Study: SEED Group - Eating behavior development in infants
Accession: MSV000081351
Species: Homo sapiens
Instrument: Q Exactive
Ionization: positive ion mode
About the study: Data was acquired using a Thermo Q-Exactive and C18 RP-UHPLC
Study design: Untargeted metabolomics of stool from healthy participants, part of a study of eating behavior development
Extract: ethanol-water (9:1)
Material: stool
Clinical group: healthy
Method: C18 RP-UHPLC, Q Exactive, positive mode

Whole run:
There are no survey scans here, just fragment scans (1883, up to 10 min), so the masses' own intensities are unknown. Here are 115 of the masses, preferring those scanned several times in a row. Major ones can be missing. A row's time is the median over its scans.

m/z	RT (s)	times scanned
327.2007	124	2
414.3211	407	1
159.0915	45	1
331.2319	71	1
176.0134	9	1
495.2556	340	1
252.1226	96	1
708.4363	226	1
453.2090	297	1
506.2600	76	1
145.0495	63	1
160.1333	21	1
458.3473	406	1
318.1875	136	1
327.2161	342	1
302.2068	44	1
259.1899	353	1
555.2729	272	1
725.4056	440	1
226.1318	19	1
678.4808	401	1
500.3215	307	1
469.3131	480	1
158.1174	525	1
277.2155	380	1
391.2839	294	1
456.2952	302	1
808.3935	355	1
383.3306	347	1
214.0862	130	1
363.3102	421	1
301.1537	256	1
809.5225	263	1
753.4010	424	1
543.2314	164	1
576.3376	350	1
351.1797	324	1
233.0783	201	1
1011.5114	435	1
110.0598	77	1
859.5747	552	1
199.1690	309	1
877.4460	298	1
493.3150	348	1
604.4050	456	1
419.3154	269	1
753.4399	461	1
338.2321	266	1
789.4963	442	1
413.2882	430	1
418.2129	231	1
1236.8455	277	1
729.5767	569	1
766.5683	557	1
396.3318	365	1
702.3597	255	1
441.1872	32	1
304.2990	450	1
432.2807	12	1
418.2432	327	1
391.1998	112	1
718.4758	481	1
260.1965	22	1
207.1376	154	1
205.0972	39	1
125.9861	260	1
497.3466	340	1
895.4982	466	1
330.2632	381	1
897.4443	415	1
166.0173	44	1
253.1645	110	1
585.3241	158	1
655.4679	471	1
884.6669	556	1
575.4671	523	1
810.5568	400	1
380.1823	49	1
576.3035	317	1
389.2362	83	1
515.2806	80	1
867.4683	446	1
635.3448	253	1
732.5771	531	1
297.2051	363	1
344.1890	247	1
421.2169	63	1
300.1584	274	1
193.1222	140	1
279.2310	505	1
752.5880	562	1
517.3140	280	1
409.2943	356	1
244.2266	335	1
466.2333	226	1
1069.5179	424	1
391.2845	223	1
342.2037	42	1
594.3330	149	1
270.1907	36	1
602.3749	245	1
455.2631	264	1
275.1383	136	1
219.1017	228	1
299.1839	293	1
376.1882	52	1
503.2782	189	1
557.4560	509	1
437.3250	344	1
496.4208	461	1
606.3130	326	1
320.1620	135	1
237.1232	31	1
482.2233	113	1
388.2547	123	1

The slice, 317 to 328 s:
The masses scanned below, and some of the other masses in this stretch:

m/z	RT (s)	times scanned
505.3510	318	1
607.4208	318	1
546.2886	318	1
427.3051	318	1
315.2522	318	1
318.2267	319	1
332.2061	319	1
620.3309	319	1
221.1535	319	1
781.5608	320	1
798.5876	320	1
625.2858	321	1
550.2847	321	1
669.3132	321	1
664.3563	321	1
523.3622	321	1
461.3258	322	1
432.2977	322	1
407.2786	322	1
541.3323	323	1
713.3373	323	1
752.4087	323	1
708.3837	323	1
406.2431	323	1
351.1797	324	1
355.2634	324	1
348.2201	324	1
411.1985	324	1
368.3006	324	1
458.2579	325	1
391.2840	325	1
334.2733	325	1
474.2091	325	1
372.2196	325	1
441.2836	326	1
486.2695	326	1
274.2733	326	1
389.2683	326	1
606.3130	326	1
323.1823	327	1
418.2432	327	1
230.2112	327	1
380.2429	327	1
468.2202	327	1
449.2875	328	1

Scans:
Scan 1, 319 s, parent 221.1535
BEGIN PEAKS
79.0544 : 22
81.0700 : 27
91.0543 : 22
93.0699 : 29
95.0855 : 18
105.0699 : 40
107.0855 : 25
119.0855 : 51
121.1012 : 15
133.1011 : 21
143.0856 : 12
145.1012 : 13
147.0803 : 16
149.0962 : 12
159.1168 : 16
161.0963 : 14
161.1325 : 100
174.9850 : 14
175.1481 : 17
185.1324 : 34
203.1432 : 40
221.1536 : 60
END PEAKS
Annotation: Ion formula C14H21O2+; adduct and structure open.
Peak formulas, by exact mass:
- 79.0544: C6H7+ (C8H14O2 lost)
- 81.0700: C6H9+ (C8H12O2 lost)
- 91.0543: C7H7+ (C7H14O2 lost)
- 93.0699: C7H9+ (C7H12O2 lost)
- 95.0855: C7H11+ (C7H10O2 lost)
- 105.0699: C8H9+ (C6H12O2 lost)
- 107.0855: C8H11+ (C6H10O2 lost)
- 119.0855: C9H11+ (C5H10O2 lost)
- 133.1011: C10H13+ (C4H8O2 lost)
- 143.0856: C11H11+
- 145.1012: C11H13+ (C3H8O2 lost)
- 147.0803: C10H11O+ (C4H10O lost)
- 149.0962: C10H13O+ (C4H8O lost)
- 159.1168: C12H15+ (C2H6O2 lost)
- 161.0963: C11H13O+ (C3H8O lost)
- 161.1325: C12H17+ (C2H4O2 lost)
- 175.1481: C13H19+ (CH2O2 lost)
- 185.1324: C14H17+ (2 H2O lost)
- 203.1432: C14H19O+ (H2O lost)
- 221.1536: C14H21O2+ precursor

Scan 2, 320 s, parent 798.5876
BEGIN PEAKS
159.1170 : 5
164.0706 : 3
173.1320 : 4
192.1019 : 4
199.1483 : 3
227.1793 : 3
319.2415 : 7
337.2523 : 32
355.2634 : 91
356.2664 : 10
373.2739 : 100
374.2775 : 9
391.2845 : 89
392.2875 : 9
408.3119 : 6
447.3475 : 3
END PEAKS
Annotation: Best ion formula, uncertain: C48H80NO8+. This ion alone may not settle the call.
Peak formulas, by exact mass:
- 159.1170: C12H15+
- 192.1019: C11H14NO2+
- 319.2415: C24H31+
- 337.2523: C24H33O+
- 355.2634: C24H35O2+
- 373.2739: C24H37O3+
- 391.2845: C24H39O4+
- 408.3119: C24H42NO4+

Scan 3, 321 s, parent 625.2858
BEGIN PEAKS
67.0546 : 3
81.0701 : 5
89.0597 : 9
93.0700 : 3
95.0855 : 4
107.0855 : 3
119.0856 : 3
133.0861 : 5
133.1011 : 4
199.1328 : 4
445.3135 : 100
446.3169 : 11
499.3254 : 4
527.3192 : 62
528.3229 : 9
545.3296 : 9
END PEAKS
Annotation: C26H50NaO13S+; most likely C26H50O13S as [M+Na]+. No structure assigned. This ion alone may not settle the call.
Peak formulas, by exact mass:
- 81.0701: C6H9+
- 89.0597: C4H9O2+
- 95.0855: C7H11+
- 133.0861: C6H13O3+
- 527.3192: C26H48NaO9+ (H2O4S lost)
- 545.3296: C26H50NaO10+ (SO3 lost)

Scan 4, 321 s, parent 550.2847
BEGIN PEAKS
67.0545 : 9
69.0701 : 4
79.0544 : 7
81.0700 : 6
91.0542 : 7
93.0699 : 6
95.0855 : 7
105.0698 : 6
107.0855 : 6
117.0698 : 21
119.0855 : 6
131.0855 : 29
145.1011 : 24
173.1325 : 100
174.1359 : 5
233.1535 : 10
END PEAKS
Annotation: C25H44NO12+; most likely C25H40O12 as [M+NH4]+. No structure assigned.
Peak formulas, by exact mass:
- 67.0545: C5H7+
- 79.0544: C6H7+
- 81.0700: C6H9+
- 91.0542: C7H7+
- 93.0699: C7H9+
- 95.0855: C7H11+
- 105.0698: C8H9+
- 107.0855: C8H11+
- 117.0698: C9H9+
- 119.0855: C9H11+
- 131.0855: C10H11+
- 145.1011: C11H13+
- 173.1325: C13H17+
- 233.1535: C15H21O2+

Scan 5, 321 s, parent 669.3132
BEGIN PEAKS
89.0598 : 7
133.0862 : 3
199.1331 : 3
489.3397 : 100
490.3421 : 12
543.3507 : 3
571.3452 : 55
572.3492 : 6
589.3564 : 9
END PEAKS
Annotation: Best ion formula, uncertain: C28H54NaO14S+.
Peak formulas, by exact mass:
- 89.0598: C4H9O2+
- 571.3452: C28H52NaO10+ (H2O4S lost)
- 589.3564: C28H54NaO11+ (SO3 lost)

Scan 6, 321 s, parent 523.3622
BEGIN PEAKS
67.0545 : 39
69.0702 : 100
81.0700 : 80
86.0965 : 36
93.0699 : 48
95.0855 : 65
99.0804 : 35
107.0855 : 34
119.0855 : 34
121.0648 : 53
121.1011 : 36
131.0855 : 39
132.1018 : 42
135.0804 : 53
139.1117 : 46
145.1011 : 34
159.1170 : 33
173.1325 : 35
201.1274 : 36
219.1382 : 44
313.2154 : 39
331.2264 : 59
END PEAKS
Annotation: Small ions: 173.1325 C13H17+, 159.1170 C12H15+, 145.1011 C11H13+, 131.0855 C10H11+, 119.0855 C9H11+, 107.0855 C8H11+, 95.0855 C7H11+, 93.0699 C7H9+, 86.0965 C5H12N+, 81.0700 C6H9+, 69.0702 C5H9+, 67.0545 C5H7+.

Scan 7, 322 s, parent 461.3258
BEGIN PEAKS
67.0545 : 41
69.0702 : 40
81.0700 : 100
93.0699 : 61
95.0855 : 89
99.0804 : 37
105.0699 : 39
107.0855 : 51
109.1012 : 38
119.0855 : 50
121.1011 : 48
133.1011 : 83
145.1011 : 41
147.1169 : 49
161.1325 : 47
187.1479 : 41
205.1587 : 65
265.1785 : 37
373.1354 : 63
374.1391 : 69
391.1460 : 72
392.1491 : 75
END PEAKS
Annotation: Ion formula C28H45O5+; adduct and structure open.
Peak formulas, by exact mass:
- 67.0545: C5H7+
- 69.0702: C5H9+
- 81.0700: C6H9+
- 93.0699: C7H9+
- 95.0855: C7H11+
- 99.0804: C6H11O+
- 105.0699: C8H9+
- 107.0855: C8H11+
- 109.1012: C8H13+
- 119.0855: C9H11+
- 133.1011: C10H13+
- 145.1011: C11H13+
- 147.1169: C11H15+
- 161.1325: C12H17+
- 187.1479: C14H19+
- 205.1587: C14H21O+
- 265.1785: C16H25O3+ (C12H20O2 lost)

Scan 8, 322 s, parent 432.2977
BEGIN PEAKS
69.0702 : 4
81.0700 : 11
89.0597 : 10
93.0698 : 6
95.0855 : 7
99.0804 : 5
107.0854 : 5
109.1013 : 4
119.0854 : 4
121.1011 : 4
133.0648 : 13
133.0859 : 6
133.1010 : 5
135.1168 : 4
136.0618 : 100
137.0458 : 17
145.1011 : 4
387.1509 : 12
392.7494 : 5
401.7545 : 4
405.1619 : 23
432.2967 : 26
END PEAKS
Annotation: Best ion formula, uncertain: C23H38N5O3+. A better scan would help confirm this.
Peak formulas, by exact mass:
- 69.0702: C5H9+
- 81.0700: C6H9+
- 93.0698: C7H9+
- 95.0855: C7H11+
- 99.0804: C6H11O+
- 107.0854: C8H11+
- 119.0854: C9H11+
- 133.0648: C9H9O+
- 133.1010: C10H13+
- 135.1168: C10H15+
- 136.0618: C5H6N5+
- 137.0458: C5H5N4O+
- 432.2967: C23H38N5O3+ precursor

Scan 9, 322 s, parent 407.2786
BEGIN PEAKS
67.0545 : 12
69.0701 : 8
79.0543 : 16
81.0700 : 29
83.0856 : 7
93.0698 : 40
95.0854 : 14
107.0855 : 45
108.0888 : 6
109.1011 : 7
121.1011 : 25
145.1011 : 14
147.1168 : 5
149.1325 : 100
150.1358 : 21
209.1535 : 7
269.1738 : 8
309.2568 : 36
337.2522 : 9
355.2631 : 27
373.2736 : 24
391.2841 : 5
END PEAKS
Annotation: C24H39O5+; most likely C24H38O5 as [M+H]+. No structure assigned.
Peak formulas, by exact mass:
- 67.0545: C5H7+
- 69.0701: C5H9+
- 79.0543: C6H7+
- 81.0700: C6H9+
- 83.0856: C6H11+
- 93.0698: C7H9+
- 95.0854: C7H11+
- 107.0855: C8H11+
- 109.1011: C8H13+
- 145.1011: C11H13+
- 147.1168: C11H15+
- 149.1325: C11H17+
- 209.1535: C13H21O2+ (C11H18O3 lost)
- 269.1738: C15H25O4+ (C9H14O lost)
- 309.2568: C23H33+

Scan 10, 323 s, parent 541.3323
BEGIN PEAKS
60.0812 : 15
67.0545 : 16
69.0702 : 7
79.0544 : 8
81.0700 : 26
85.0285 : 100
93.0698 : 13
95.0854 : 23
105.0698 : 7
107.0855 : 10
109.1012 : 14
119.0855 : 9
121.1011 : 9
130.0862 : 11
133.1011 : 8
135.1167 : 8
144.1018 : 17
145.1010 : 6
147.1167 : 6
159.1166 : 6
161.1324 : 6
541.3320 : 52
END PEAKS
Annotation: Small ions: 161.1324 C12H17+, 159.1166 C12H15+, 147.1167 C11H15+, 145.1010 C11H13+, 135.1167 C10H15+, 133.1011 C10H13+, 119.0855 C9H11+, 109.1012 C8H13+, 107.0855 C8H11+, 105.0698 C8H9+, 95.0854 C7H11+, 93.0698 C7H9+, 85.0285 C4H5O2+, 81.0700 C6H9+, 79.0544 C6H7+, 69.0702 C5H9+, 67.0545 C5H7+, 60.0812 C3H10N+. Formula candidates: C24H49N2O11+ 0.31.

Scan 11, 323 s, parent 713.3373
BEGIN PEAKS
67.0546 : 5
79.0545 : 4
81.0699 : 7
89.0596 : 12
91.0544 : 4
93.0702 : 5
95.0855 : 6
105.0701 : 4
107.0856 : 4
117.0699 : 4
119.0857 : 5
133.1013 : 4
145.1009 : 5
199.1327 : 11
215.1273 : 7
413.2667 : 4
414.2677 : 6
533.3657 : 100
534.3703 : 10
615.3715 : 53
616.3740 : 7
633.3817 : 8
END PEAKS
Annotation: Small ions: 95.0855 C7H11+, 93.0702 C7H9+, 89.0596 C4H9O2+, 81.0699 C6H9+, 67.0546 C5H7+.

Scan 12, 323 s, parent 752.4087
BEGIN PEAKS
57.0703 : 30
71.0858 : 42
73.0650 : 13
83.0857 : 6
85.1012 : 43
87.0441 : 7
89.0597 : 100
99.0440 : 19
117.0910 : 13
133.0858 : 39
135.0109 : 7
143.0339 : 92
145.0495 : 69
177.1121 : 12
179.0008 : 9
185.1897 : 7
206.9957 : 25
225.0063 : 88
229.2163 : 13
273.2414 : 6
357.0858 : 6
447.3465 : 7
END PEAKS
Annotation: Small ions: 89.0597 C4H9O2+, 87.0441 C4H7O2+, 85.1012 C6H13+, 83.0857 C6H11+, 73.0650 C4H9O+, 71.0858 C5H11+, 57.0703 C4H9+.

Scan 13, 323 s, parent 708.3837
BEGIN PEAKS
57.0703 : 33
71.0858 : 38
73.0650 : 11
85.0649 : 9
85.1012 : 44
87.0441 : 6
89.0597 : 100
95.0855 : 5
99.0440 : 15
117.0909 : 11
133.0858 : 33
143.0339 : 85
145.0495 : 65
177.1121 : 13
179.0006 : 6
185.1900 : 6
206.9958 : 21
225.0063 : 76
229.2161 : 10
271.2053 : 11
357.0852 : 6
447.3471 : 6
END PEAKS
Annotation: Small ions: 95.0855 C7H11+, 89.0597 C4H9O2+, 87.0441 C4H7O2+, 85.1012 C6H13+, 73.0650 C4H9O+, 71.0858 C5H11+, 57.0703 C4H9+.

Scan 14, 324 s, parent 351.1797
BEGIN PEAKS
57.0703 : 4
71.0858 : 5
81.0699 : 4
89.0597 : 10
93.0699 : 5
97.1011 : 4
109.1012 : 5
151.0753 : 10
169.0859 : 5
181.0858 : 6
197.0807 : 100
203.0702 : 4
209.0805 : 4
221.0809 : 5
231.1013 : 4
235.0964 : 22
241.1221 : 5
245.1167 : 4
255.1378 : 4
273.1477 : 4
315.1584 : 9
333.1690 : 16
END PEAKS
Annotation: Ion formula C19H27O6+; adduct and structure open.
Peak formulas, by exact mass:
- 71.0858: C5H11+
- 89.0597: C4H9O2+
- 93.0699: C7H9+
- 97.1011: C7H13+
- 109.1012: C8H13+
- 151.0753: C9H11O2+
- 169.0859: C9H13O3+ (C10H14O3 lost)
- 181.0858: C10H13O3+ (C9H14O3 lost)
- 197.0807: C10H13O4+ (C9H14O2 lost)
- 203.0702: C12H11O3+ (C7H16O3 lost)
- 221.0809: C12H13O4+ (C7H14O2 lost)
- 231.1013: C14H15O3+ (C5H12O3 lost)
- 235.0964: C13H15O4+ (C6H12O2 lost)
- 241.1221: C16H17O2+
- 255.1378: C17H19O2+
- 315.1584: C19H23O4+ (2 H2O lost)
- 333.1690: C19H25O5+ (H2O lost)

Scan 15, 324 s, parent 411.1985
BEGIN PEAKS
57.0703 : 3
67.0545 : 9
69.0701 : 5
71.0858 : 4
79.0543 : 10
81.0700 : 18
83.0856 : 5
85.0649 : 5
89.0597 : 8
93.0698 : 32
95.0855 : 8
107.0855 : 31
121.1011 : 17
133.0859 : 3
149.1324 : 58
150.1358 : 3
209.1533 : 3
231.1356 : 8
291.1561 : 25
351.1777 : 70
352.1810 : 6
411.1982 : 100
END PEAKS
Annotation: C19H32NaO8+; most likely C19H32O8 as [M+Na]+. No structure assigned. Class: Carboxylic acids and derivatives.
Peak formulas, by exact mass:
- 57.0703: C4H9+
- 67.0545: C5H7+
- 69.0701: C5H9+
- 71.0858: C5H11+
- 79.0543: C6H7+
- 81.0700: C6H9+
- 83.0856: C6H11+
- 85.0649: C5H9O+
- 89.0597: C4H9O2+
- 93.0698: C7H9+
- 95.0855: C7H11+
- 107.0855: C8H11+
- 133.0859: C6H13O3+
- 149.1324: C11H17+
- 209.1533: C13H21O2+
- 231.1356: C13H20NaO2+ (C6H12O6 lost)
- 291.1561: C15H24NaO4+ (C4H8O4 lost)
- 351.1777: C17H28NaO6+ (C2H4O2 lost)
- 411.1982: C19H32NaO8+ precursor

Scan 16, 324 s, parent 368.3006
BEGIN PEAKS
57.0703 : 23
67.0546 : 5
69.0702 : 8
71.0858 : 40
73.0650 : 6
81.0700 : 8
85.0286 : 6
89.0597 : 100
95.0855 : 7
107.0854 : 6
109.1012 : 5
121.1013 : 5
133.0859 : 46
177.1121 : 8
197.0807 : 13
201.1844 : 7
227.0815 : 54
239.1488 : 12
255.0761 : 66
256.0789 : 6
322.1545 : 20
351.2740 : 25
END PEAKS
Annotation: C18H42NO6+; most likely C18H38O6 as [M+NH4]+. No structure assigned. Class: Organooxygen compounds.
Peak formulas, by exact mass:
- 57.0703: C4H9+
- 67.0546: C5H7+
- 69.0702: C5H9+
- 71.0858: C5H11+
- 73.0650: C4H9O+
- 81.0700: C6H9+
- 85.0286: C4H5O2+
- 89.0597: C4H9O2+
- 95.0855: C7H11+
- 107.0854: C8H11+
- 109.1012: C8H13+
- 133.0859: C6H13O3+
- 177.1121: C8H17O4+
- 201.1844: C12H25O2+
- 239.1488: C10H23O6+ (C8H19N lost)
- 351.2740: C18H39O6+ (NH3 lost)
Structure candidates for C18H38O6 [M+NH4]+, most likely first:
- 3,6,9,12,15-Pentaoxatricosan-1-ol, CCCCCCCCOCCOCCOCCOCCOCCO: 29%
- CCC(C)CCCCOCCOCCOCCOCCOCCO: 11%
- something else: 60%

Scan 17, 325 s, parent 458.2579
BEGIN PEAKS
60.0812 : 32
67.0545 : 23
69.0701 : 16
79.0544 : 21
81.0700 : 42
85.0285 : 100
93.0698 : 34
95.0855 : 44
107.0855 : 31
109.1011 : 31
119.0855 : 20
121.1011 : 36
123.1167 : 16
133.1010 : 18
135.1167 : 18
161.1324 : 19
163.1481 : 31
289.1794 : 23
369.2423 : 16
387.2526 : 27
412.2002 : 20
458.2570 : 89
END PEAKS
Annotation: Tentatively the lipid LPG 14:0 (C20H41O9P, [M+H]+). What was isolated is the M+1 isotope of that ion.

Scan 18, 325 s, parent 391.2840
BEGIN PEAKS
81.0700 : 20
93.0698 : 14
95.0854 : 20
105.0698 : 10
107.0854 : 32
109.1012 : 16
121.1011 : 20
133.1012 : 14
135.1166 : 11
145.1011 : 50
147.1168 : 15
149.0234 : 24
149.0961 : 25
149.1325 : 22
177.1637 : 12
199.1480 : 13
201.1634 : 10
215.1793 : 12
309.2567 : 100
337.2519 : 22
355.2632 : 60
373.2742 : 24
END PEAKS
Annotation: 12-Ketolithocholic acid, C24H38O4, [M+H]+, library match (level 2). SMILES C1C(O)CCC2(C)C1CCC1C2CC(=O)C2(C)C(C(C)CCC(=O)O)CCC12. Compound class: Lipids and lipid-like molecules > Steroids and steroid derivatives.
Peak formulas, by exact mass:
- 81.0700: C6H9+
- 93.0698: C7H9+
- 95.0854: C7H11+
- 105.0698: C8H9+
- 107.0854: C8H11+
- 109.1012: C8H13+
- 133.1012: C10H13+
- 135.1166: C10H15+
- 145.1011: C11H13+
- 147.1168: C11H15+
- 149.1325: C11H17+
- 199.1480: C15H19+ (C9H20O4 lost)
- 201.1634: C15H21+ (C9H18O4 lost)
- 215.1793: C16H23+ (C8H16O4 lost)
- 309.2567: C23H33+
- 337.2519: C24H33O+ (3 H2O lost)
- 355.2632: C24H35O2+ (2 H2O lost)
- 373.2742: C24H37O3+ (H2O lost)

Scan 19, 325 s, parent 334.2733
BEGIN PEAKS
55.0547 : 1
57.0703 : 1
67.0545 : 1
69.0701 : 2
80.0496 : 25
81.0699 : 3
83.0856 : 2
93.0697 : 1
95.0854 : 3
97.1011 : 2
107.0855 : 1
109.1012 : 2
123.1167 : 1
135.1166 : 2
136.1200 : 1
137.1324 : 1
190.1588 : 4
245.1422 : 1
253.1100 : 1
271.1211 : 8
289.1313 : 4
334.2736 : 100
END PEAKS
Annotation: Ion formula C21H36NO2+; adduct and structure open.
Peak formulas, by exact mass:
- 55.0547: C4H7+
- 57.0703: C4H9+
- 69.0701: C5H9+
- 80.0496: C5H6N+
- 81.0699: C6H9+
- 83.0856: C6H11+
- 93.0697: C7H9+
- 95.0854: C7H11+
- 97.1011: C7H13+
- 107.0855: C8H11+
- 109.1012: C8H13+
- 123.1167: C9H15+
- 135.1166: C10H15+ (C11H21NO2 lost)
- 137.1324: C10H17+ (C11H19NO2 lost)
- 190.1588: C13H20N+ (C8H16O2 lost)
- 334.2736: C21H36NO2+ precursor
Structure candidates for C21H36NO2 [M]+, most likely first:
- 16-pyridin-1-ium-1-ylhexadecanoic acid, O=C(O)CCCCCCCCCCCCCCC[n+]1ccccc1: 21%
- something else: 79%

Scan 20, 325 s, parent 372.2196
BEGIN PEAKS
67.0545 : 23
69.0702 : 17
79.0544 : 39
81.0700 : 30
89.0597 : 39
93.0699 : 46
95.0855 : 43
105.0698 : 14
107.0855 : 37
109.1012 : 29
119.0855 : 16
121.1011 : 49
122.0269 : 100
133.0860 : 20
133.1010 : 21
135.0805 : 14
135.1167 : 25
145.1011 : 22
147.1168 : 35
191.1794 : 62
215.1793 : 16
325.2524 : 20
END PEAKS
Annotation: C19H34NO4S+; most likely C19H33NO4S as [M+H]+. No structure assigned.
Peak formulas, by exact mass:
- 67.0545: C5H7+
- 69.0702: C5H9+
- 79.0544: C6H7+
- 81.0700: C6H9+
- 93.0699: C7H9+
- 95.0855: C7H11+
- 105.0698: C8H9+
- 107.0855: C8H11+
- 109.1012: C8H13+
- 119.0855: C9H11+
- 122.0269: C3H8NO2S+
- 133.1010: C10H13+
- 135.0805: C9H11O+
- 135.1167: C10H15+
- 145.1011: C11H13+
- 147.1168: C11H15+
- 191.1794: C14H23+ (C5H11NO4S lost)
- 215.1793: C16H23+
Structure candidates for C19H33NO4S [M+H]+, most likely first:
- CCCCCCCCCC=CC=CC(CC(=O)O)SCC(N)C(=O)O (in silico): 10%
- something else: 90%

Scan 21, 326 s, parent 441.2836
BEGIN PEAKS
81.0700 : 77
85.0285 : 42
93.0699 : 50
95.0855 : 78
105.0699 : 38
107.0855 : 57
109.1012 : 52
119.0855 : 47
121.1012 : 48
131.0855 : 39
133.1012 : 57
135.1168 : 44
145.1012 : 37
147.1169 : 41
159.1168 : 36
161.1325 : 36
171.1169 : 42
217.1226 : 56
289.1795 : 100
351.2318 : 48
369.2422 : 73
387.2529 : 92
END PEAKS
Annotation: C24H41O7+; most likely C24H40O7 as [M+H]+. No structure assigned.
Peak formulas, by exact mass:
- 81.0700: C6H9+
- 85.0285: C4H5O2+
- 93.0699: C7H9+
- 95.0855: C7H11+
- 105.0699: C8H9+
- 107.0855: C8H11+
- 109.1012: C8H13+
- 119.0855: C9H11+
- 131.0855: C10H11+
- 133.1012: C10H13+
- 135.1168: C10H15+
- 145.1012: C11H13+
- 147.1169: C11H15+
- 159.1168: C12H15+
- 161.1325: C12H17+
- 171.1169: C13H15+
- 217.1226: C14H17O2+
- 351.2318: C24H31O2+
- 369.2422: C24H33O3+
- 387.2529: C24H35O4+ (3 H2O lost)

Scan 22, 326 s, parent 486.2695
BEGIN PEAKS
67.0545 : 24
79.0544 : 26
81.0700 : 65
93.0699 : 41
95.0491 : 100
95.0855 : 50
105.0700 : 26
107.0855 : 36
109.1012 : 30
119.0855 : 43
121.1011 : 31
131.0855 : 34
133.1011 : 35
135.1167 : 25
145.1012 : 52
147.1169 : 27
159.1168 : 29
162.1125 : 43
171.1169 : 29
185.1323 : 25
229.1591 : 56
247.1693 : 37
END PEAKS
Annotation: Ion formula C24H40NO9+; adduct and structure open.
Peak formulas, by exact mass:
- 67.0545: C5H7+
- 79.0544: C6H7+
- 81.0700: C6H9+
- 93.0699: C7H9+
- 95.0491: C6H7O+
- 95.0855: C7H11+
- 105.0700: C8H9+
- 107.0855: C8H11+
- 109.1012: C8H13+
- 119.0855: C9H11+
- 131.0855: C10H11+
- 133.1011: C10H13+
- 135.1167: C10H15+
- 145.1012: C11H13+
- 147.1169: C11H15+
- 159.1168: C12H15+
- 162.1125: C7H16NO3+
- 171.1169: C13H15+
- 185.1323: C14H17+
- 229.1591: C16H21O+
- 247.1693: C16H23O2+

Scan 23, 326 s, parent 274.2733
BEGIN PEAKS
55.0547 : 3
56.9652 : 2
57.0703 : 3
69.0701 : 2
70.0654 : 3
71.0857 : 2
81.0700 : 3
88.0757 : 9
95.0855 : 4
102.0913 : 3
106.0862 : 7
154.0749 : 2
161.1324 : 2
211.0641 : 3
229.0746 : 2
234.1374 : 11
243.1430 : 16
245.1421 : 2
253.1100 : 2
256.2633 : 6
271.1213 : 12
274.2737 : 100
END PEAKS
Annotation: Ion formula C16H36NO2+; adduct and structure open.

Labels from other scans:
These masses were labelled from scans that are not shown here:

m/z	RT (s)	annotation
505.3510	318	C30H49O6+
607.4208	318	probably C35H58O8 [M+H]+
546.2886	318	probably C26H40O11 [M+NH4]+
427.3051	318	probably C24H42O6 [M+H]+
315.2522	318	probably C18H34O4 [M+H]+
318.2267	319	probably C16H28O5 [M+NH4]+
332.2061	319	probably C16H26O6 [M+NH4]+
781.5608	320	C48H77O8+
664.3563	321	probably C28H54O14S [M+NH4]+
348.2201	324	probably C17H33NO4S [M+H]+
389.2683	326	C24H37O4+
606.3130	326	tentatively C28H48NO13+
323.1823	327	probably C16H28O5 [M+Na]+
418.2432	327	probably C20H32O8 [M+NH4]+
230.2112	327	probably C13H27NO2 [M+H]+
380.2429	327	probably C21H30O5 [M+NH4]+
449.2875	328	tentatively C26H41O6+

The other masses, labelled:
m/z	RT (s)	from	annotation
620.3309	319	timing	probably [M+NH4]+ of the molecule that gives 625.2858 (C26H50O13S)
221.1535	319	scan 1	C14H21O2+
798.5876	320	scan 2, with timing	probably [2M+NH4]+ of the molecule that gives 391.2840 (putatively 12-Ketolithocholic acid)
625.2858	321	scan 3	probably C26H50O13S [M+Na]+
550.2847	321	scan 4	probably C25H40O12 [M+NH4]+
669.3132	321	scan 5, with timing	probably [M+Na]+ of the molecule that gives 664.3563 (C28H54O14S)
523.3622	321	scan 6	unknown
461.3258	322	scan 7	C28H45O5+
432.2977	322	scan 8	tentatively C23H38N5O3+
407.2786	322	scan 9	probably C24H38O5 [M+H]+
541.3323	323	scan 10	unknown
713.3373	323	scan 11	unknown
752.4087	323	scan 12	unknown
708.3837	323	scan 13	unknown
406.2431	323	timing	probably [M+NH4]+ of the molecule that gives 411.1985 (C19H32O8)
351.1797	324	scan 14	C19H27O6+
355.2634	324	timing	probably [M+H-2H2O]+ of the molecule that gives 391.2840 (putatively 12-Ketolithocholic acid)
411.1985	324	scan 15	probably C19H32O8 [M+Na]+
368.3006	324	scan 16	probably C18H38O6 [M+NH4]+
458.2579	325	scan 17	perhaps an isotope peak of C20H42O9P+
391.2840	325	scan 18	putatively 12-Ketolithocholic acid, C24H38O4 [M+H]+
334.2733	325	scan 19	C21H36NO2+
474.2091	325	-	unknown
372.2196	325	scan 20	probably C19H33NO4S [M+H]+
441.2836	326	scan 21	probably C24H40O7 [M+H]+
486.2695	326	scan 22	C24H40NO9+
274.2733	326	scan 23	probably C16H36NO2+
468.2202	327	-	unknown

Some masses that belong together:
- At 321 s, 2 masses probably come from one molecule, C26H50O13S: 625.2858 [M+Na]+ and 620.3309 [M+NH4]+.
- At 321 s, 2 masses probably come from one molecule, C28H54O14S: 664.3563 [M+NH4]+ and 669.3132 [M+Na]+.
- At 324 s, 2 masses probably come from one molecule, C19H32O8: 411.1985 [M+Na]+ and 406.2431 [M+NH4]+.
- At 325 s, 3 masses probably come from one molecule, putatively 12-Ketolithocholic acid (C24H38O4): 391.2840 [M+H]+, 355.2634 [M+H-2H2O]+ and 798.5876 [2M+NH4]+.